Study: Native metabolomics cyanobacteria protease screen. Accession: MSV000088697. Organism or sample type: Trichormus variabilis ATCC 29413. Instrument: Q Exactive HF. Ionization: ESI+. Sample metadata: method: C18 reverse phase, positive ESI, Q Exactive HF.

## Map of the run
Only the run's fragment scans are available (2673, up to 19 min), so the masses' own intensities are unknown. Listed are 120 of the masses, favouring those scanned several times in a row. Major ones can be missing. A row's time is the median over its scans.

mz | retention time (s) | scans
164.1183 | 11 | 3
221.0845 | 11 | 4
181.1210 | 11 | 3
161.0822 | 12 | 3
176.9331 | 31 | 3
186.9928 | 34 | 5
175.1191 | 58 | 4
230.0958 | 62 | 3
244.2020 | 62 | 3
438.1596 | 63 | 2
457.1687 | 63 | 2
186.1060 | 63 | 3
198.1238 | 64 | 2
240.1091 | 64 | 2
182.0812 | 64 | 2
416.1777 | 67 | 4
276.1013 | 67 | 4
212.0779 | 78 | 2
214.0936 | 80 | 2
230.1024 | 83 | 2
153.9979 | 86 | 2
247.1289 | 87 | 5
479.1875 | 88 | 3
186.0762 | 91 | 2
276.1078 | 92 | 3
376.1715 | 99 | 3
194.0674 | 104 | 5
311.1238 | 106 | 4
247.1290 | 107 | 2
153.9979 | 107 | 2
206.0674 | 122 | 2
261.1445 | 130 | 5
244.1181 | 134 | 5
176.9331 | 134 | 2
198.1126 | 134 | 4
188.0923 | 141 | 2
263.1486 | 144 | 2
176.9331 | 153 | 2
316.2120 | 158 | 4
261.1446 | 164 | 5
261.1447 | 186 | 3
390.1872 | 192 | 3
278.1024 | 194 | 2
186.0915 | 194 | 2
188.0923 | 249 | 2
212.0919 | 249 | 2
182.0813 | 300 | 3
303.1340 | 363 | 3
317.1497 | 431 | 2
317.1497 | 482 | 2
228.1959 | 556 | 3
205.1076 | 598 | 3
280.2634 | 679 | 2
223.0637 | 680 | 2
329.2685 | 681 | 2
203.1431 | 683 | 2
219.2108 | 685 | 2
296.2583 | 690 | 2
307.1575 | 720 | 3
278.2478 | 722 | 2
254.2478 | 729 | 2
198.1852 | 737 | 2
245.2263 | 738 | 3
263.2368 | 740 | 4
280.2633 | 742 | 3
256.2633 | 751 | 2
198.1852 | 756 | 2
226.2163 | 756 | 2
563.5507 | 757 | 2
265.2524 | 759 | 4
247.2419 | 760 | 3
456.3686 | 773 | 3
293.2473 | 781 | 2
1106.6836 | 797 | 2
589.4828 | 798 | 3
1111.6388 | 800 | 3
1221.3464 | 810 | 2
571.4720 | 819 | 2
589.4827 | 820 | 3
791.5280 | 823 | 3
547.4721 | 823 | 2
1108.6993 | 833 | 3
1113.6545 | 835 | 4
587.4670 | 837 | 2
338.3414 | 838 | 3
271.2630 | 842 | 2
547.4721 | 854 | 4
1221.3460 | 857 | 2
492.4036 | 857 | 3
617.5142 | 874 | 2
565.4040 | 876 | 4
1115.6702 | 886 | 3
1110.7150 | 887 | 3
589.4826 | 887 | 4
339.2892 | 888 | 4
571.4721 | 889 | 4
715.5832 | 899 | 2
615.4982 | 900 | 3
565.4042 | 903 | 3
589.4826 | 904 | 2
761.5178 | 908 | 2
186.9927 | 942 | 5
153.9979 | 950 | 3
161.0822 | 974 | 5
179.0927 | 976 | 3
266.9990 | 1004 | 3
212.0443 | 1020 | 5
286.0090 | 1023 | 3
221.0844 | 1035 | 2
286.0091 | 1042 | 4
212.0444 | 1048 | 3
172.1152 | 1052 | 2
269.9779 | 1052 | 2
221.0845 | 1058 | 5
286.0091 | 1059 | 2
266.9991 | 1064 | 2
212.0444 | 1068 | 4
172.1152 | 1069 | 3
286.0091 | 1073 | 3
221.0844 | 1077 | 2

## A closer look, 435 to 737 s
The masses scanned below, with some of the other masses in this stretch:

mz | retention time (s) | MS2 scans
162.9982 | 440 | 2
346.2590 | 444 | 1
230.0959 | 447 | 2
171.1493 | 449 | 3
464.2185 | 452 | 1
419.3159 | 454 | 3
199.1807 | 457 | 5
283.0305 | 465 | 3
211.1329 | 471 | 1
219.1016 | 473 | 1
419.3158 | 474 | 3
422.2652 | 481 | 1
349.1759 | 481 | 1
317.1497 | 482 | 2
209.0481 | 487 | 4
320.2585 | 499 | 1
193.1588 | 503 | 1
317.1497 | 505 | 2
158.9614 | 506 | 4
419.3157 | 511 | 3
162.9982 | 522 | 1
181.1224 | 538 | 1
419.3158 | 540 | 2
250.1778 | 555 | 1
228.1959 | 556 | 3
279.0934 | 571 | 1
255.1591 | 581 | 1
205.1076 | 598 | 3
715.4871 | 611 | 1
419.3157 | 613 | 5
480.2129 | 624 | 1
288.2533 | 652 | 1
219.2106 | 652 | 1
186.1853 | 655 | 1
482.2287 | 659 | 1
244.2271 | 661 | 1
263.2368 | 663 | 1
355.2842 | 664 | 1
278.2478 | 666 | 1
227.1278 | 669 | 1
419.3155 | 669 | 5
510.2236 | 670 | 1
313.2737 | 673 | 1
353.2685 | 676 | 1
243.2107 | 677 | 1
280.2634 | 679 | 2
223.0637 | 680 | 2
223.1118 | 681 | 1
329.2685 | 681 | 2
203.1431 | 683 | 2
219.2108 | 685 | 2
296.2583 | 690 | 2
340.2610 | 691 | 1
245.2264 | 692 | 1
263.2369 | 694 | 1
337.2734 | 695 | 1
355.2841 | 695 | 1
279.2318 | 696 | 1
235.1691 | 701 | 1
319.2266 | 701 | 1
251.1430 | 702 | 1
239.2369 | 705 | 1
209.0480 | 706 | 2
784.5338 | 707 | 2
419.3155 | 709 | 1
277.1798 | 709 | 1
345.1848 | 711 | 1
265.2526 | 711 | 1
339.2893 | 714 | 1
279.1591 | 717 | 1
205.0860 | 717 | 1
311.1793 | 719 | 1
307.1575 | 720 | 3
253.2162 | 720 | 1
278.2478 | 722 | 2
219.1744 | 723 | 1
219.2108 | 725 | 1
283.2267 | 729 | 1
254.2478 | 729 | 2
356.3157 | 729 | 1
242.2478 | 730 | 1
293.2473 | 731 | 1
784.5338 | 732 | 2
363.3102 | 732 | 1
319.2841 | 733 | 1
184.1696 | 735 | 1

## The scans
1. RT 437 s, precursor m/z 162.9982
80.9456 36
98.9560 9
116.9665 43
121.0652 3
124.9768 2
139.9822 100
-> Reads as inorganic or metal-containing ion. (p = 0.80)

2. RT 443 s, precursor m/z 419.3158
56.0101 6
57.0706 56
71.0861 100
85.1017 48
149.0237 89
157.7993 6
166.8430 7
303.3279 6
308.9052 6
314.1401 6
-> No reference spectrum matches. No confident formula. Fragments with one fitting formula: 85.1017 C6H13+, 71.0861 C5H11+.

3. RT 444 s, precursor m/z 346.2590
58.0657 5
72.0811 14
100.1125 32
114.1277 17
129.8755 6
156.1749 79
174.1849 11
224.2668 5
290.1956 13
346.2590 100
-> C18H36NO5+; most likely C18H35NO5 as [M+H]+. No structure assigned. (p = 0.87). Class: Carboxylic acids and derivatives.
Assigned peaks:
  346.2590: C18H36NO5+ precursor
  174.1849: C10H24NO+ loss of C8H12O4
  156.1749: C10H22N+ loss of C8H14O5
  114.1277: C7H16N+
  100.1125: C6H14N+
  72.0811: C4H10N+
  58.0657: C3H8N+

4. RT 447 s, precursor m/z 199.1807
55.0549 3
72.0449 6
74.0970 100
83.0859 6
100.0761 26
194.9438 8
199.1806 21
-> C11H23N2O+; most likely C11H22N2O as [M+H]+. No structure assigned. (p = 0.96). Class: Organic carbonic acids and derivatives.
Assigned peaks:
  199.1806: C11H23N2O+ precursor
  100.0761: C5H10NO+ loss of C6H13N
  83.0859: C6H11+ loss of C5H12N2O
  74.0970: C4H12N+ loss of C7H11NO
  72.0449: C3H6NO+ loss of C8H17N
Candidates for C11H22N2O [M+H]+, with the chance of each:
  0.20 3-cyclohexyl-1,1-diethylurea, CCN(CC)C(=O)NC1CCCCC1
  0.80 something else

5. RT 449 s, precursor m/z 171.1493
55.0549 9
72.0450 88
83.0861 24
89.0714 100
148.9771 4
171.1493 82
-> C9H19N2O+; most likely C9H18N2O as [M+H]+. No structure assigned. (p = 0.91).
Assigned peaks:
  171.1493: C9H19N2O+ precursor
  89.0714: C3H9N2O+ loss of C6H10
  83.0861: C6H11+ loss of C3H8N2O
  72.0450: C3H6NO+ loss of C6H13N
  55.0549: C4H7+ loss of C5H12N2O
Candidates for C9H18N2O [M+H]+, with the chance of each:
  0.28 3-Cyclohexyl-1,1-dimethylurea, CN(C)C(=O)NC1CCCCC1
  0.72 something else

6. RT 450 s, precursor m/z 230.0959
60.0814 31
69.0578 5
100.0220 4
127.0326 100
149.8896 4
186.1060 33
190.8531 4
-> The ion is C9H16N3O2S+. (p = 1.00). Class: Carboxylic acids and derivatives.
Assigned peaks:
  186.1060: C8H16N3S+ loss of CO2
  127.0326: C5H7N2S+ loss of C4H9NO2
  100.0220: C4H6NS+ loss of C5H10N2O2
  60.0814: C3H10N+ loss of C6H6N2O2S

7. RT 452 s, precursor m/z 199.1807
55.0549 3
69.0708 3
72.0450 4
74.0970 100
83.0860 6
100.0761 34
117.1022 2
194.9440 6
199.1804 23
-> C11H23N2O+; most likely C11H22N2O as [M+H]+. No structure assigned. (p = 0.96). Class: Organic carbonic acids and derivatives.
Assigned peaks:
  199.1804: C11H23N2O+ precursor
  100.0761: C5H10NO+ loss of C6H13N
  83.0860: C6H11+ loss of C5H12N2O
  74.0970: C4H12N+ loss of C7H11NO
  72.0450: C3H6NO+ loss of C8H17N
Candidates for C11H22N2O [M+H]+, with the chance of each:
  0.20 3-cyclohexyl-1,1-diethylurea, CCN(CC)C(=O)NC1CCCCC1
  0.80 something else

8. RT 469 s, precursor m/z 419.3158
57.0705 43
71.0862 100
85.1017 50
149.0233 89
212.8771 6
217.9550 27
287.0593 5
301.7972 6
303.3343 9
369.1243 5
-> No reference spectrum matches. Formula candidates: C26H43O4+ 0.88. If right, neutral C26H42O4, [M+H]+. If C26H43O4+: assigned ions: 149.0233 C8H5O3+, 85.1017 C6H13+, 71.0862 C5H11+, 57.0705 C4H9+.

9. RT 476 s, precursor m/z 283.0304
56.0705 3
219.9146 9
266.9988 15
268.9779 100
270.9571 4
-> Reads as inorganic or metal-containing ion. (p = 0.80)

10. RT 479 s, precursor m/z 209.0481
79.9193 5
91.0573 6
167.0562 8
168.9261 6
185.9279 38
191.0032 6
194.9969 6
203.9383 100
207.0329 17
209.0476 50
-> Reads as inorganic or metal-containing ion. This scan alone may not settle the call. (p = 0.78)

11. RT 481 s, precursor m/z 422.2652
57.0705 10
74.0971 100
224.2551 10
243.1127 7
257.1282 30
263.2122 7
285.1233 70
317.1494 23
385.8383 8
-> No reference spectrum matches. No confident formula. Fragments with one fitting formula: 74.0971 C4H12N+, 57.0705 C4H9+.

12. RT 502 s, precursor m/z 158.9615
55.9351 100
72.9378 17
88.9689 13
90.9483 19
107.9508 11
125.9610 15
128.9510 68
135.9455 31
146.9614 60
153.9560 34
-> Reads as salt cluster ion. (p = 0.80)

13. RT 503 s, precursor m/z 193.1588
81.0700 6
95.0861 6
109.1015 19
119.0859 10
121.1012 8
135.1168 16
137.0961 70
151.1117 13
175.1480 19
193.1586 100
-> C13H21O+; most likely C13H20O as [M+H]+. No structure assigned. (p = 0.80).
Assigned peaks:
  193.1586: C13H21O+ precursor
  175.1480: C13H19+ loss of H2O
  151.1117: C10H15O+ loss of C3H6
  137.0961: C9H13O+ loss of C4H8
  135.1168: C10H15+ loss of C3H6O
  121.1012: C9H13+ loss of C4H8O
  119.0859: C9H11+ loss of C4H10O
  109.1015: C8H13+ loss of C5H8O
  95.0861: C7H11+ loss of C6H10O
  81.0700: C6H9+ loss of C7H12O
Candidates for C13H20O [M+H]+, with the chance of each:
  0.42 Ionone, CC(=O)C=CC1C(C)=CCCC1(C)C
  0.04 3,5,5-trimethyl-6-(2-methylprop-1-enyl)cyclohex-3-en-1-one, CC(C)=CC1C(=O)CC(C)=CC1(C)C
  0.54 something else

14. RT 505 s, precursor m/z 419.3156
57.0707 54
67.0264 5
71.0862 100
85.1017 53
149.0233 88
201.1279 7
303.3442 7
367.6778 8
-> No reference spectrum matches. No confident formula. Fragments with one fitting formula: 149.0233 C8H5O3+, 85.1017 C6H13+, 71.0862 C5H11+. Commonly read as 149.0233 (phthalate), though other structures fit.

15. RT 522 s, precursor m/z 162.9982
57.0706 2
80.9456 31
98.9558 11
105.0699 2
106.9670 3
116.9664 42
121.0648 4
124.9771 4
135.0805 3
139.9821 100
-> Reads as inorganic or metal-containing ion. (p = 0.80)

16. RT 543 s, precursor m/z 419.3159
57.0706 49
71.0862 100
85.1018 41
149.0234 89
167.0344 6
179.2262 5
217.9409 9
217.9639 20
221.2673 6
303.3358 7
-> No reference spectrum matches. No confident formula. Fragments with one fitting formula: 149.0234 C8H5O3+, 85.1018 C6H13+, 71.0862 C5H11+. Commonly read as 149.0234 (phthalate), though other structures fit.

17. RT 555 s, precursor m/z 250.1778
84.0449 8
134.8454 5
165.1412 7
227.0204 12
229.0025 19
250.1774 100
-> The ion is C13H25NNaO2+. Another ion of the same compound would help confirm this.

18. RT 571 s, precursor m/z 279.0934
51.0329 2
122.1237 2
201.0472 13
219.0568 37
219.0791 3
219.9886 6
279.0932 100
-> Best ion formula, uncertain: C18H16OP+.

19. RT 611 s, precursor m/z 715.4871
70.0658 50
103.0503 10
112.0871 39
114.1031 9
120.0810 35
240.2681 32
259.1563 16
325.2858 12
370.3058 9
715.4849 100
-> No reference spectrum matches. No confident formula. Fragments with one fitting formula: 120.0810 C8H10N+, 114.1031 C5H12N3+, 112.0871 C5H10N3+, 103.0503 C3H7N2O2+, 70.0658 C4H8N+. Commonly read as 120.0810 (phenylalanine immonium), 70.0658 (proline immonium), though other structures fit.

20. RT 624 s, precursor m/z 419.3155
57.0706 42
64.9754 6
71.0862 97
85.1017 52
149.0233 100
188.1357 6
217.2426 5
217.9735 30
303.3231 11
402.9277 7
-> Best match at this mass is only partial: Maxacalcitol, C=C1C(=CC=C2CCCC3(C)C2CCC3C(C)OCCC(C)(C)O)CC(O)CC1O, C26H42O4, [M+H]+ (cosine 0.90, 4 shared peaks). Formula candidates: C26H43O4+ 0.84. If right, neutral C26H42O4, [M+H]+. If C26H43O4+: assigned ions: 149.0233 C8H5O3+, 85.1017 C6H13+, 71.0862 C5H11+, 57.0706 C4H9+.

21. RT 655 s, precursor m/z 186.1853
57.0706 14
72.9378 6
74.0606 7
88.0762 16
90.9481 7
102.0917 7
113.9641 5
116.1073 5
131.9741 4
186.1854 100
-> [M+H]+ of C11H23NO; a weak lead is undecanamide, CCCCCCCCCCC(N)=O or something close to it. (p = 0.69).
Assigned peaks:
  186.1854: C11H24NO+ precursor
  116.1073: C6H14NO+ loss of C5H10
  102.0917: C5H12NO+ loss of C6H12
  88.0762: C4H10NO+ loss of C7H14
  74.0606: C3H8NO+ loss of C8H16
  57.0706: C4H9+ loss of C7H15NO

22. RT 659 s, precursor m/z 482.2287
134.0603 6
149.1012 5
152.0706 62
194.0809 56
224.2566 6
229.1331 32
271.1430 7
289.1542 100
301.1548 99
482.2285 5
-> C26H32N3O6+; most likely C26H31N3O6 as [M+H]+. No structure assigned. (p = 0.88).
Assigned peaks:
  482.2285: C26H32N3O6+ precursor
  301.1548: C17H21N2O3+ loss of C9H11NO3
  194.0809: C10H12NO3+
  152.0706: C8H10NO2+
  134.0603: C8H8NO+

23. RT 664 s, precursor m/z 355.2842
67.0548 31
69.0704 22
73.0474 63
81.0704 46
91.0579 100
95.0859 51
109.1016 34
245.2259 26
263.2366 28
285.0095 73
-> The ion is C21H39O4+. (p = 1.00). Class: Glycerolipids.
Assigned peaks:
  109.1016: C8H13+
  95.0859: C7H11+
  81.0704: C6H9+
  69.0704: C5H9+
  67.0548: C5H7+

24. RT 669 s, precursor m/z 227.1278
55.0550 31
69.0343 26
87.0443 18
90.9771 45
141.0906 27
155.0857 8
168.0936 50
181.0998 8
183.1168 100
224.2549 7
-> C12H19O4+; most likely C12H18O4 as [M+H]+. No structure assigned. Some main peaks are unassigned, so the spectrum may be mixed.

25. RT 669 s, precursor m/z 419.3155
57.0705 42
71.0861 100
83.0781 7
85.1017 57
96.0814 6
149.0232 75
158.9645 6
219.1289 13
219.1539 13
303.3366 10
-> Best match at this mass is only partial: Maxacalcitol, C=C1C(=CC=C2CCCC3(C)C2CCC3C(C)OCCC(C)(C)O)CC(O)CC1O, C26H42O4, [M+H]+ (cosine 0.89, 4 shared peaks). Formula candidates: C26H43O4+ 0.90. If right, neutral C26H42O4, [M+H]+. If C26H43O4+: peaks explained: 149.0232 C8H5O3+, 85.1017 C6H13+, 71.0861 C5H11+, 57.0705 C4H9+.

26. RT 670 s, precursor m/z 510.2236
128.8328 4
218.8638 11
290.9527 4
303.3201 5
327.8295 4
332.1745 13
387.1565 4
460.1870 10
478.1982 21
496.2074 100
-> Best ion formula, uncertain: C27H32N3O7+.

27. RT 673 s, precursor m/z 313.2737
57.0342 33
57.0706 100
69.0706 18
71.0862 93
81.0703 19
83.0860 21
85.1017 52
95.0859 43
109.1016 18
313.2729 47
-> Probably MG 16:0, C19H38O4, as [M+H-H2O]+. (p = 0.82).
Assigned peaks:
  313.2729: C19H37O3+ precursor
  109.1016: C8H13+
  95.0859: C7H11+
  85.1017: C6H13+
  83.0860: C6H11+
  81.0703: C6H9+
  71.0862: C5H11+
  69.0706: C5H9+
  57.0706: C4H9+
  57.0342: C3H5O+

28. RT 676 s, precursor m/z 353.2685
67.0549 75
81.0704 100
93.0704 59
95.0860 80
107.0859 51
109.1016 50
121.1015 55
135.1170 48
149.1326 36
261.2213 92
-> A weak lead: MG 18:3, C21H36O4, [M+H]+. (p = 0.57).
Assigned peaks:
  261.2213: C18H29O+ loss of C3H8O3
  149.1326: C11H17+
  135.1170: C10H15+
  121.1015: C9H13+
  109.1016: C8H13+
  107.0859: C8H11+
  95.0860: C7H11+
  93.0704: C7H9+
  81.0704: C6H9+
  67.0549: C5H7+

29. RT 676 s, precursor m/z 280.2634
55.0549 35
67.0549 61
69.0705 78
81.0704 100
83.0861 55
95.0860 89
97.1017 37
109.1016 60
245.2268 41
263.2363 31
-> A weak lead: FA 18:2 amide, C18H33NO, [M+H]+. (p = 0.66).
Assigned peaks:
  245.2268: C18H29+ loss of H2O + NH3
  109.1016: C8H13+ loss of C10H21NO
  97.1017: C7H13+ loss of C11H21NO
  95.0860: C7H11+ loss of C11H23NO
  83.0861: C6H11+ loss of C12H23NO
  81.0704: C6H9+ loss of C12H25NO
  69.0705: C5H9+
  67.0549: C5H7+
  55.0549: C4H7+

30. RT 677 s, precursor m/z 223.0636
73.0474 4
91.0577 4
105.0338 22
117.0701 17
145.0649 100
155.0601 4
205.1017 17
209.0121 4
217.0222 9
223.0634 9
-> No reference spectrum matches. No confident formula. Fragments with one fitting formula: 145.0649 C10H9O+, 117.0701 C9H9+.

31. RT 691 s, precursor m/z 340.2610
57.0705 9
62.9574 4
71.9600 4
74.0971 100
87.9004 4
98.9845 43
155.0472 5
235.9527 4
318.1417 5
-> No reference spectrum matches. No confident formula. Fragments with one fitting formula: 74.0971 C4H12N+, 57.0705 C4H9+.

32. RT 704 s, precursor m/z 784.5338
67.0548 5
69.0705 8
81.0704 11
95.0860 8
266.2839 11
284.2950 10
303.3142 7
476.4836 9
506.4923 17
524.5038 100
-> Probably PI-Cer 33:0;O3, C39H78NO12P, as [M+H]+. (p = 0.70).
Assigned peaks:
  524.5038: C33H66NO3+
  476.4836: C32H62NO+
  284.2950: C18H38NO+
  95.0860: C7H11+
  81.0704: C6H9+
  69.0705: C5H9+
  67.0548: C5H7+

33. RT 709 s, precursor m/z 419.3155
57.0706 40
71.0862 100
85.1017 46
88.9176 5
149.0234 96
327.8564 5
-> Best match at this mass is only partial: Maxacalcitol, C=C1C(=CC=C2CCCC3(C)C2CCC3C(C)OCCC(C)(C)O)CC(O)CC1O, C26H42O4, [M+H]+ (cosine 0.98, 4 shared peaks). Formula candidates: C26H43O4+ 0.85. If right, neutral C26H42O4, [M+H]+. If C26H43O4+: assigned product ions: 149.0234 C8H5O3+, 85.1017 C6H13+, 71.0862 C5H11+, 57.0706 C4H9+.

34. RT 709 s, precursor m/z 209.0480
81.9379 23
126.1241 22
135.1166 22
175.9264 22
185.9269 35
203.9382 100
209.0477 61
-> Reads as inorganic or metal-containing ion. This scan alone may not settle the call. (p = 0.78)

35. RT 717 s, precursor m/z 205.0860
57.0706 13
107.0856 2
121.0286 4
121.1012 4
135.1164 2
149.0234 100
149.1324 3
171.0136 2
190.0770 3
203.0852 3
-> [M+H-H2O]+ of C12H14O4; best candidate, uncertain: Monobutyl phthalate, CCCCOC(=O)c1ccccc1C(=O)O. (p = 0.55).
Assigned peaks:
  149.0234: C8H5O3+ loss of C4H8
  121.0286: C7H5O2+ loss of C5H8O
  57.0706: C4H9+ loss of C8H4O3
Candidates for C12H14O4 [M+H-H2O]+, with the chance of each:
  0.55 Monobutyl phthalate, CCCCOC(=O)c1ccccc1C(=O)O
  0.45 something else

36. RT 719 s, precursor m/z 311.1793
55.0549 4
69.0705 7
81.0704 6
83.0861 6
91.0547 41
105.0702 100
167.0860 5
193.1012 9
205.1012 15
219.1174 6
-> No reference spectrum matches. Formula candidates: C24H23+ 0.87. If C24H23+: fragment formulas: 219.1174 C17H15+, 205.1012 C16H13+, 193.1012 C15H13+, 167.0860 C13H11+, 105.0702 C8H9+, 91.0547 C7H7+, 83.0861 C6H11+, 81.0704 C6H9+, 69.0705 C5H9+, 55.0549 C4H7+.

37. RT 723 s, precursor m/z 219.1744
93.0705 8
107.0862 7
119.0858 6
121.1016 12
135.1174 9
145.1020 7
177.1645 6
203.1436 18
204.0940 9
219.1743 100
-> C15H23O+; most likely C15H22O as [M+H]+. No structure assigned. (p = 0.79).
Assigned peaks:
  219.1743: C15H23O+ precursor
  203.1436: C14H19O+ loss of CH4
  177.1645: C13H21+ loss of C2H2O
  145.1020: C11H13+ loss of C4H10O
  135.1174: C10H15+ loss of C5H8O
  121.1016: C9H13+ loss of C6H10O
  119.0858: C9H11+ loss of C6H12O
  107.0862: C8H11+ loss of C7H12O
  93.0705: C7H9+ loss of C8H14O

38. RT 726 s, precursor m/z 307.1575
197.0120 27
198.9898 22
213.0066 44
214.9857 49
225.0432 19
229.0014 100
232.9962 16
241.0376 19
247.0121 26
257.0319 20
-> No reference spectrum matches. No confident formula.

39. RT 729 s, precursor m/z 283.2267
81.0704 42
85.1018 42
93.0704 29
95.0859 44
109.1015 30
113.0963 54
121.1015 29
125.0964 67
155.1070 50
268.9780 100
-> The ion is C17H31O3+. (p = 1.00).
Assigned peaks:
  155.1070: C9H15O2+ loss of C8H16O
  125.0964: C8H13O+ loss of C9H18O2
  121.1015: C9H13+ loss of C8H18O3
  113.0963: C7H13O+ loss of C10H18O2
  109.1015: C8H13+ loss of C9H18O3
  95.0859: C7H11+ loss of C10H20O3
  93.0704: C7H9+ loss of C10H22O3
  85.1018: C6H13+ loss of C11H18O3
  81.0704: C6H9+

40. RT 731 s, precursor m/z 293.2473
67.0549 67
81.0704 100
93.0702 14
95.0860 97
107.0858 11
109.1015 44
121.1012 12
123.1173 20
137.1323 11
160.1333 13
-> A weak lead: FA 18:3 methyl ester, C19H32O2, [M+H]+. (p = 0.84).
Assigned peaks:
  137.1323: C10H17+ loss of C9H16O2
  123.1173: C9H15+ loss of C10H18O2
  121.1012: C9H13+ loss of C10H20O2
  109.1015: C8H13+ loss of C11H20O2
  107.0858: C8H11+ loss of C11H22O2
  95.0860: C7H11+ loss of C12H22O2
  93.0702: C7H9+
  81.0704: C6H9+
  67.0549: C5H7+

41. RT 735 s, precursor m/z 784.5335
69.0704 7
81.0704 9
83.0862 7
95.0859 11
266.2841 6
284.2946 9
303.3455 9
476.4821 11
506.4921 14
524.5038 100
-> Probably PI-Cer 33:0;O3, C39H78NO12P, as [M+H]+. (p = 0.70).
Assigned peaks:
  524.5038: C33H66NO3+
  266.2841: C18H36N+
  95.0859: C7H11+
  83.0862: C6H11+
  81.0704: C6H9+
  69.0704: C5H9+

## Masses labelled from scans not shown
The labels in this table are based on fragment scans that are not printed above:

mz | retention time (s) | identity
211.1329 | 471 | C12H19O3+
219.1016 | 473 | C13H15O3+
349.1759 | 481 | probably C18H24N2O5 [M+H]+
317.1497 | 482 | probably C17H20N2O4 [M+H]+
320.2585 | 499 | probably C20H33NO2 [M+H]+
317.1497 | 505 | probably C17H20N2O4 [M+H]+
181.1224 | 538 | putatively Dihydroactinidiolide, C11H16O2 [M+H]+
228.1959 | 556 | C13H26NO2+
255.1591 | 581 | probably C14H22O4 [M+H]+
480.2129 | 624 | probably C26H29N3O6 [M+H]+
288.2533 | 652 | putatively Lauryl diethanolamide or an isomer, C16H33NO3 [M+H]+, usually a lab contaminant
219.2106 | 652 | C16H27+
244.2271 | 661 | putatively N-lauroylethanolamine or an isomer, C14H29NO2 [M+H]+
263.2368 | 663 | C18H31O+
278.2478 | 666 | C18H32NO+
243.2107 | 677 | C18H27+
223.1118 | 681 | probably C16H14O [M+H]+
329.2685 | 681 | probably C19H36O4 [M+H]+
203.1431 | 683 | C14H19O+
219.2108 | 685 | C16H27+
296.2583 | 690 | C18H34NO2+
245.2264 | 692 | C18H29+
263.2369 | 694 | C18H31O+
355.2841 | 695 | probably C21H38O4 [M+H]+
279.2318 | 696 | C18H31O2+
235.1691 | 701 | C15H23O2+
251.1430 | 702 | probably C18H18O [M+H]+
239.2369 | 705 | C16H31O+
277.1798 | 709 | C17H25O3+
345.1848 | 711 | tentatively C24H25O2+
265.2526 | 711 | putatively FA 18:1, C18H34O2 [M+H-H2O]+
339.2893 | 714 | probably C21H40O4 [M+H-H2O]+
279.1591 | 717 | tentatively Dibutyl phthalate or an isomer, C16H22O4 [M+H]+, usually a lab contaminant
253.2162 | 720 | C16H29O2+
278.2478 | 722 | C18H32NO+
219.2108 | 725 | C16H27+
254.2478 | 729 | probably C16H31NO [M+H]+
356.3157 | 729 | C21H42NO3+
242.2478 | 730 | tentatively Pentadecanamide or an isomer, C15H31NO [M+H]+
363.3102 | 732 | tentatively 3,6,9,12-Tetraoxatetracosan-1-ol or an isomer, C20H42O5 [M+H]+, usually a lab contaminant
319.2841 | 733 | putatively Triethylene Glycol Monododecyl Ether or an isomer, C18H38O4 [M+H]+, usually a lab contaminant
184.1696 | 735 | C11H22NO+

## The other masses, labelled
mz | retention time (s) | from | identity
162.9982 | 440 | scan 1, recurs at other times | probably an inorganic or metal-containing ion (perhaps background, or a peak's tail)
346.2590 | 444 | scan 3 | probably C18H35NO5 [M+H]+
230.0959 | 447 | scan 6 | C9H16N3O2S+
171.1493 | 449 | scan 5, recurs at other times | probably C9H18N2O [M+H]+ (perhaps background, or a peak's tail)
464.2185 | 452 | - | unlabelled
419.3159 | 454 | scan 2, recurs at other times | unlabelled (perhaps background, or a peak's tail)
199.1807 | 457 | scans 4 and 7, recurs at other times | probably C11H22N2O [M+H]+ (perhaps background, or a peak's tail)
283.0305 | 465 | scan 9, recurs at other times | probably an inorganic or metal-containing ion (perhaps background, or a peak's tail)
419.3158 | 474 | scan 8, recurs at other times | unlabelled (perhaps background, or a peak's tail)
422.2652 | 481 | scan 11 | unlabelled
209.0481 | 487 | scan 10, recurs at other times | probably an inorganic or metal-containing ion (perhaps background, or a peak's tail)
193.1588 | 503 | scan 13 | probably C13H20O [M+H]+
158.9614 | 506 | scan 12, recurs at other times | probably a salt cluster ion (perhaps background, or a peak's tail)
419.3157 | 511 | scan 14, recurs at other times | unlabelled (perhaps background, or a peak's tail)
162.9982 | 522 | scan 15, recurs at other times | probably an inorganic or metal-containing ion (perhaps background, or a peak's tail)
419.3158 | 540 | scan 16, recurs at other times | unlabelled (perhaps background, or a peak's tail)
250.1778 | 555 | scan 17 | probably C13H25NNaO2+
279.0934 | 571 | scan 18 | tentatively C18H16OP+
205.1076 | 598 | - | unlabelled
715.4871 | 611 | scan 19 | unlabelled
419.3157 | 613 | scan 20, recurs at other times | unlabelled (perhaps background, or a peak's tail)
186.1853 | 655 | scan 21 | tentatively undecanamide or an isomer, C11H23NO [M+H]+
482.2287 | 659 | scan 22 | probably C26H31N3O6 [M+H]+
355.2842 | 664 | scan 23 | C21H39O4+
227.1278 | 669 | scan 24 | probably C12H18O4 [M+H]+ (the spectrum may be mixed)
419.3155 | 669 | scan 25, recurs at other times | unlabelled (perhaps background, or a peak's tail)
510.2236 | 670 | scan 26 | tentatively C27H32N3O7+
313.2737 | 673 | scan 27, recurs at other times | likely MG 16:0, C19H38O4 [M+H-H2O]+ (perhaps background, or a peak's tail)
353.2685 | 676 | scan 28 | tentatively MG 18:3, C21H36O4 [M+H]+
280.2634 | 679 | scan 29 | tentatively FA 18:2 amide, C18H33NO [M+H]+
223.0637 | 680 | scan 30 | unlabelled
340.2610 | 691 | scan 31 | unlabelled
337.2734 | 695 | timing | probably [M+H-H2O]+ of the molecule that gives 355.2841 (C21H38O4)
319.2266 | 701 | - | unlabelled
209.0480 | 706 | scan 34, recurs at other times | probably an inorganic or metal-containing ion (perhaps background, or a peak's tail)
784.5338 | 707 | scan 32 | likely PI-Cer 33:0;O3, C39H78NO12P [M+H]+
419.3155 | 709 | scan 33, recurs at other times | unlabelled (perhaps background, or a peak's tail)
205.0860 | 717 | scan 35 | tentatively Monobutyl phthalate, C12H14O4 [M+H-H2O]+, usually a lab contaminant
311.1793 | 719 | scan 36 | unlabelled
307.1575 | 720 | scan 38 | unlabelled
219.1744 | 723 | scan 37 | probably C15H22O [M+H]+
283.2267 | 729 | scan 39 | C17H31O3+
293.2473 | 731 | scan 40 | tentatively FA 18:3 methyl ester, C19H32O2 [M+H]+
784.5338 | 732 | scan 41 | likely PI-Cer 33:0;O3, C39H78NO12P [M+H]+

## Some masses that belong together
- At 695 s, 2 masses probably come from one molecule, C21H38O4: 355.2841 [M+H]+ and 337.2734 [M+H-H2O]+.